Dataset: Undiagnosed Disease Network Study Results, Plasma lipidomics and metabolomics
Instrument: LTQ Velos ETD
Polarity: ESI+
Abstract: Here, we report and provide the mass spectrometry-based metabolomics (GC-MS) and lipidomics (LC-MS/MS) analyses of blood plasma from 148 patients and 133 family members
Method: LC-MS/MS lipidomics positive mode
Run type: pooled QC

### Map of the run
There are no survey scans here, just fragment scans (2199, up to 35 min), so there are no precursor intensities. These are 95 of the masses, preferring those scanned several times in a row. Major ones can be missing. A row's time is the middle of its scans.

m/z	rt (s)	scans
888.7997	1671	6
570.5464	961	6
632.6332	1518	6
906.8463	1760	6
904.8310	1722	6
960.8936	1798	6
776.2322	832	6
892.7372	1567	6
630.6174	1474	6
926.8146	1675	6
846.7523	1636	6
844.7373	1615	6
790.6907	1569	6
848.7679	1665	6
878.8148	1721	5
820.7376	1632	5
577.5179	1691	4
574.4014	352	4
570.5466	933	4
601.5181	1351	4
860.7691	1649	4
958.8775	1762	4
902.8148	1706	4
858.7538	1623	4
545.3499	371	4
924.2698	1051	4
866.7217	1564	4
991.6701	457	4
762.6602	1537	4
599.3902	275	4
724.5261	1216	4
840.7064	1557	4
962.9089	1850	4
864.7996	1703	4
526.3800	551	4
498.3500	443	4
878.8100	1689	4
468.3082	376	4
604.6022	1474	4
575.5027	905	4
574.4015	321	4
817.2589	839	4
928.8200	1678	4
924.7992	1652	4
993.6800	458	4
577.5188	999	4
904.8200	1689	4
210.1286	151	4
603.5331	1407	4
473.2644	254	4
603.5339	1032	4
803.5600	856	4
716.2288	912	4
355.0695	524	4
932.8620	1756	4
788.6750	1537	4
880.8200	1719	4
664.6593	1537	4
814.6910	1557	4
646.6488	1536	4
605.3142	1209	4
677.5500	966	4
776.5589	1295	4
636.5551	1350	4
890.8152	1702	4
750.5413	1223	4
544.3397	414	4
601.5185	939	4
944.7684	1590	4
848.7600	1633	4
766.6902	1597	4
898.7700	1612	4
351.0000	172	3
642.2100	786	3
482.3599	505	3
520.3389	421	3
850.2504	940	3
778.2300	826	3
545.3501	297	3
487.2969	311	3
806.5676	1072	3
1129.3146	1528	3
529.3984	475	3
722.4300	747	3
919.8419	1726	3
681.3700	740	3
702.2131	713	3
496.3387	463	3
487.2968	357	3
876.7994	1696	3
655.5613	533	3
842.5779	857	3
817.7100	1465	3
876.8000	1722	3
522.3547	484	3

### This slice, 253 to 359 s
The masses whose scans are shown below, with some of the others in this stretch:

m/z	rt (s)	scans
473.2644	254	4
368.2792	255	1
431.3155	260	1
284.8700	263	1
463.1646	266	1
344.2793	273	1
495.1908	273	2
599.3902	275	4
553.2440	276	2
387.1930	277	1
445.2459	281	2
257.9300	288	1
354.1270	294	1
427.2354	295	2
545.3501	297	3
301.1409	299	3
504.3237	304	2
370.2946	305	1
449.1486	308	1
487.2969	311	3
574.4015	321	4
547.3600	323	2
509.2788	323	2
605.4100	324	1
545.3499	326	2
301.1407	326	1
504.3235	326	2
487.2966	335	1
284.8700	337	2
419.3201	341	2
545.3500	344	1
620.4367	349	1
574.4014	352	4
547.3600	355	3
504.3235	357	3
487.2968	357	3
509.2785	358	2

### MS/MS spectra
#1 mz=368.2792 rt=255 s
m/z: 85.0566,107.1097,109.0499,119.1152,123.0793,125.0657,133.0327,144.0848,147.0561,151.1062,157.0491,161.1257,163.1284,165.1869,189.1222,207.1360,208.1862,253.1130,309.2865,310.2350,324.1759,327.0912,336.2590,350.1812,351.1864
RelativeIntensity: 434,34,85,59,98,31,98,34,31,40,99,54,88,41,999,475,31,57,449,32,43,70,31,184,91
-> Ion formula probably C21H38NO4+. This scan alone may not settle the call. Much of the strong signal is not assigned to this ion.

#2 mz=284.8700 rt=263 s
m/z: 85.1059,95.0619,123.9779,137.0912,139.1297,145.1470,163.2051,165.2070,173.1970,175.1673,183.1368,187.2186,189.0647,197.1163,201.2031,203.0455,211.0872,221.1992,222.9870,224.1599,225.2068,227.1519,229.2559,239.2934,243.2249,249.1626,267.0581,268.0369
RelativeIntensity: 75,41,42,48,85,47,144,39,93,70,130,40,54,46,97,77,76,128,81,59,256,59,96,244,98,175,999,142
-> Likely inorganic or metal-containing ion. This scan alone may not settle the call.

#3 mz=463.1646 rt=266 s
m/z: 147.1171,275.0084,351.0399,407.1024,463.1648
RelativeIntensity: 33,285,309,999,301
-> Losses from the precursor: C4H8 to 407.1024. Tentative formulas, best first: C21H27N4O6S+ 0.18.

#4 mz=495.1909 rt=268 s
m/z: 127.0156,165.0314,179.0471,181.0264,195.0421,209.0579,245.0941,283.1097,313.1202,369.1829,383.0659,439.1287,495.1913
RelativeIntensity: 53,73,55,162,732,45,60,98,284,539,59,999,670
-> Losses from the precursor: C4H8 to 439.1287. Tentative formulas, best first: C21H37O9P2+ 0.71. The first would be C21H36O9P2 as [M+H]+. If C21H37O9P2+: fragments: 439.1287 C17H29O9P2+, 383.0659 C13H21O9P2+, 369.1829 C19H30O5P+, 313.1202 C15H22O5P+, 283.1097 C14H20O4P+, 245.0941 C11H18O4P+, 209.0579 C7H14O5P+, 195.0421 C6H12O5P+, 181.0264 C5H10O5P+, 179.0471 C6H12O4P+, 165.0314 C5H10O4P+, 127.0156 C2H8O4P+.

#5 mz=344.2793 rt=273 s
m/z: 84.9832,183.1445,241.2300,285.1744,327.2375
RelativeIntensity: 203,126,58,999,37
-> Ion formula probably C19H38NO4+. Much of the strong signal is not assigned to this ion.

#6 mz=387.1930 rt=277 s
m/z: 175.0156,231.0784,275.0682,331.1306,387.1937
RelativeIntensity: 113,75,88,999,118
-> Ion formula probably C22H23N6O+. Possibly formed in the source.
Peak formulas, by exact mass: m/z 331.1306 C18H15N6O+ (C4H8 lost); m/z 387.1937 C22H23N6O+ precursor

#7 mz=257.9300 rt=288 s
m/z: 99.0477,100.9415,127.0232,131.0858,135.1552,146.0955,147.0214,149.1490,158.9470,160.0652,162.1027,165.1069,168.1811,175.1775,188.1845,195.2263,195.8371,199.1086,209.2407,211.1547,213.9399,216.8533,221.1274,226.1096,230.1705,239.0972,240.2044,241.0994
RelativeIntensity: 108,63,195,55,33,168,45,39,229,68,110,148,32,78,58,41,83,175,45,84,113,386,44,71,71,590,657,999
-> Losses from the precursor: CO2 to 213.9399.

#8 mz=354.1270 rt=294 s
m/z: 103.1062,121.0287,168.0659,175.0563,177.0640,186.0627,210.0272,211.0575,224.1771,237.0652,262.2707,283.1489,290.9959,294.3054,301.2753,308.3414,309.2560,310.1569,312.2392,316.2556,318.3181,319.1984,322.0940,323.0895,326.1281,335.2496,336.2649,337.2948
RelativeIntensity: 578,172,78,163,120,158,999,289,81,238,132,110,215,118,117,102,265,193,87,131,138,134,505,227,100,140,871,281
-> Low-mass fragments fit 168.0659 C8H10NO3+.

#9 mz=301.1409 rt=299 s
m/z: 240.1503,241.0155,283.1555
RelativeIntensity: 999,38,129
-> The ion is C16H22NaO4+. This ion alone may not settle the call.

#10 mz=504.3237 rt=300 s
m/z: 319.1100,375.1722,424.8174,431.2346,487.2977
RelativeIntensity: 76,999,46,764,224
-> Ion formula probably C29H47NO4P+.
Candidates for C29H43O4P [M+NH4]+, with the chance of each: CC(C)(C)c1cc2c(c(C(C)(C)C)c1)OP(=O)(O)Oc1c(cc(C(C)(C)C)cc1C(C)(C)C)C2: 0.47; not listed: 0.53
Peak formulas, by exact mass: m/z 319.1100 C17H20O4P+ (C12H27N lost); m/z 375.1722 C21H28O4P+ (C8H19N lost); m/z 431.2346 C25H36O4P+ (C4H11N lost); m/z 487.2977 C29H44O4P+ (NH3 lost)

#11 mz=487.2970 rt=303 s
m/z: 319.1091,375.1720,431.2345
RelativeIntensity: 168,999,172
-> [M+H]+ of C29H43O4P; best candidate, uncertain: CC(C)(C)c1cc2c(c(C(C)(C)C)c1)OP(=O)(O)Oc1c(cc(C(C)(C)C)cc1C(C)(C)C)C2. Class: Organic phosphoric acids and derivatives.
Candidates for C29H43O4P [M+H]+, with the chance of each: CC(C)(C)c1cc2c(c(C(C)(C)C)c1)OP(=O)(O)Oc1c(cc(C(C)(C)C)cc1C(C)(C)C)C2: 0.52; not listed: 0.48
Peak formulas, by exact mass: m/z 319.1091 C17H20O4P+ (C12H24 lost); m/z 375.1720 C21H28O4P+ (C8H16 lost); m/z 431.2345 C25H36O4P+ (C4H8 lost)

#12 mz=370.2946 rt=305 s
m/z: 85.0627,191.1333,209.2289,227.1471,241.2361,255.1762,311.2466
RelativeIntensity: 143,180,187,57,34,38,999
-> Ion formula probably C21H40NO4+.

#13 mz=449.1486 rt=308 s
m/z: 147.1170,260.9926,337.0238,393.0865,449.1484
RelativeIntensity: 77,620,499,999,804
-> Losses from the precursor: C4H8 to 393.0865. Low-mass fragments fit 147.1170 C11H15+. Tentative formulas, best first: C20H25N4O6S+ 0.40; C19H31O8P2+ 0.32; C24H27NaO5P+ 0.11.

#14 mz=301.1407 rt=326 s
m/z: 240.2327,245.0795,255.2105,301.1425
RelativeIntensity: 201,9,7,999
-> Ion formula probably C16H22NaO4+.

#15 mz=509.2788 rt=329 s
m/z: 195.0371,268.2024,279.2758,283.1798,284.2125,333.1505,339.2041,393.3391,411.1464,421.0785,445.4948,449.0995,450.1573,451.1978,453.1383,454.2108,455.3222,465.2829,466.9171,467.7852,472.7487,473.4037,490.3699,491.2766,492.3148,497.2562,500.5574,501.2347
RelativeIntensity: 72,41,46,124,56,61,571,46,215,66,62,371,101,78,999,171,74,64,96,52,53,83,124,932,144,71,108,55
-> Ion formula probably C29H43NaO4P+. This ion alone may not settle the call. Much of the strong signal is not assigned to this ion.

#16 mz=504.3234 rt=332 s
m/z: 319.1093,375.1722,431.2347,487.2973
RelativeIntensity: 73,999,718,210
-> Ion formula probably C29H47NO4P+.
Candidates for C29H43O4P [M+NH4]+, with the chance of each: CC(C)(C)c1cc2c(c(C(C)(C)C)c1)OP(=O)(O)Oc1c(cc(C(C)(C)C)cc1C(C)(C)C)C2: 0.47; not listed: 0.53
Peak formulas, by exact mass: m/z 319.1093 C17H20O4P+ (C12H27N lost); m/z 375.1722 C21H28O4P+ (C8H19N lost); m/z 431.2347 C25H36O4P+ (C4H11N lost); m/z 487.2973 C29H44O4P+ (NH3 lost)

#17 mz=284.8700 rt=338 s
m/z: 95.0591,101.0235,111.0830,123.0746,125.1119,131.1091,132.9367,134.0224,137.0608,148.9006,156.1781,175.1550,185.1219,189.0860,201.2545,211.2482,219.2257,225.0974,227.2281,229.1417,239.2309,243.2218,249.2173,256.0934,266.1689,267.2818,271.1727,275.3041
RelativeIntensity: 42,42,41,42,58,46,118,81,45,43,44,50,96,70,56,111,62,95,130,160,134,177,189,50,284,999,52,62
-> Likely inorganic or metal-containing ion. This scan alone may not settle the call.

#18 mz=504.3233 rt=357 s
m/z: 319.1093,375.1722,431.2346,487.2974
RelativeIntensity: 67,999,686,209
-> Ion formula probably C29H47NO4P+.
Candidates for C29H43O4P [M+NH4]+, with the chance of each: CC(C)(C)c1cc2c(c(C(C)(C)C)c1)OP(=O)(O)Oc1c(cc(C(C)(C)C)cc1C(C)(C)C)C2: 0.47; not listed: 0.53
Peak formulas, by exact mass: m/z 319.1093 C17H20O4P+ (C12H27N lost); m/z 375.1722 C21H28O4P+ (C8H19N lost); m/z 431.2346 C25H36O4P+ (C4H11N lost); m/z 487.2974 C29H44O4P+ (NH3 lost)

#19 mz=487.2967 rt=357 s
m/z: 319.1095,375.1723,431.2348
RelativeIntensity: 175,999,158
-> [M+H]+ of C29H43O4P; best candidate, uncertain: CC(C)(C)c1cc2c(c(C(C)(C)C)c1)OP(=O)(O)Oc1c(cc(C(C)(C)C)cc1C(C)(C)C)C2.
Candidates for C29H43O4P [M+H]+, with the chance of each: CC(C)(C)c1cc2c(c(C(C)(C)C)c1)OP(=O)(O)Oc1c(cc(C(C)(C)C)cc1C(C)(C)C)C2: 0.54; CC(C)(C)c1ccc2c(C(C)(C)C)c1Cc1c(C(C)(C)C)ccc(c1C(C)(C)C)OP(=O)(O)O2: 0.04; COP1(=O)Oc2c(cc(C(C)(C)C)cc2C(C)(C)C)-c2cc(C(C)(C)C)cc(C(C)(C)C)c2O1: 0.04; CC(C)(C)c1cc2c(c(C(C)(C)C)c1)Cc1c(cc(C(C)(C)C)cc1C(C)(C)C)OP(=O)(O)O2: 0.04; not listed: 0.34
Peak formulas, by exact mass: m/z 319.1095 C17H20O4P+ (C12H24 lost); m/z 375.1723 C21H28O4P+ (C8H16 lost); m/z 431.2348 C25H36O4P+ (C4H8 lost)

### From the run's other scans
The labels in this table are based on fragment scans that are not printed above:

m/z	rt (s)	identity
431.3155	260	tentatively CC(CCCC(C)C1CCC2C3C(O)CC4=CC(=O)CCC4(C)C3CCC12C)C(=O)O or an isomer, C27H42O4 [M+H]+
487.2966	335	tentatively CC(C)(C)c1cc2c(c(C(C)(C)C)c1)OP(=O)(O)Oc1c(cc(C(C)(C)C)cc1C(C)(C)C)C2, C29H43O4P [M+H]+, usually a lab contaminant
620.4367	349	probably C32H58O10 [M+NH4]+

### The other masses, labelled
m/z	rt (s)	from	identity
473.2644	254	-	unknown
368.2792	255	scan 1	tentatively C21H38NO4+ (the spectrum may be mixed)
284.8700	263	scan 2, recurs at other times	probably an inorganic or metal-containing ion (perhaps background, or a peak's tail)
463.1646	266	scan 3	unknown
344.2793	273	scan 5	tentatively C19H38NO4+ (the spectrum may be mixed)
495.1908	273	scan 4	unknown
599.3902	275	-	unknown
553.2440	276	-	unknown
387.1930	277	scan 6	tentatively C22H23N6O+
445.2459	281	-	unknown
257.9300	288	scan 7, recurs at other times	unknown (perhaps background, or a peak's tail)
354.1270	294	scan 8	unknown
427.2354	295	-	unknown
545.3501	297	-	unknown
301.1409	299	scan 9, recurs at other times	probably C16H22NaO4+ (perhaps background, or a peak's tail)
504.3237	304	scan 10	tentatively C29H47NO4P+
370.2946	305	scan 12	tentatively C21H40NO4+
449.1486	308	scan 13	unknown
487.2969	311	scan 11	tentatively CC(C)(C)c1cc2c(c(C(C)(C)C)c1)OP(=O)(O)Oc1c(cc(C(C)(C)C)cc1C(C)(C)C)C2, C29H43O4P [M+H]+, usually a lab contaminant
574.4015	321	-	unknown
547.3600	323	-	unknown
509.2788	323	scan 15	tentatively C29H43NaO4P+ (the spectrum may be mixed)
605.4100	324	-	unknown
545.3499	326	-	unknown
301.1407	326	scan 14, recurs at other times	tentatively C16H22NaO4+ (perhaps background, or a peak's tail)
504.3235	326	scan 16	tentatively C29H47NO4P+
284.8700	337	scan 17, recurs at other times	probably an inorganic or metal-containing ion (perhaps background, or a peak's tail)
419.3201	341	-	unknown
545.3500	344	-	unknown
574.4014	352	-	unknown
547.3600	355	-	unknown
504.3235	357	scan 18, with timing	probably [M+NH4]+ of the molecule that gives 487.2968 (C29H43O4P), usually a lab contaminant
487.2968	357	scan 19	tentatively CC(C)(C)c1cc2c(c(C(C)(C)C)c1)OP(=O)(O)Oc1c(cc(C(C)(C)C)cc1C(C)(C)C)C2, C29H43O4P [M+H]+, usually a lab contaminant
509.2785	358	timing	probably [M+Na]+ of the molecule that gives 487.2968 (C29H43O4P), usually a lab contaminant

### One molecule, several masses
- At 357 s, 3 masses probably come from one molecule, tentatively CC(C)(C)c1cc2c(c(C(C)(C)C)c1)OP(=O)(O)Oc1c(cc(C(C)(C)C)cc1C(C)(C)C)C2 (C29H43O4P), usually a lab contaminant: 487.2968 [M+H]+, 509.2785 [M+Na]+ and 504.3235 [M+NH4]+.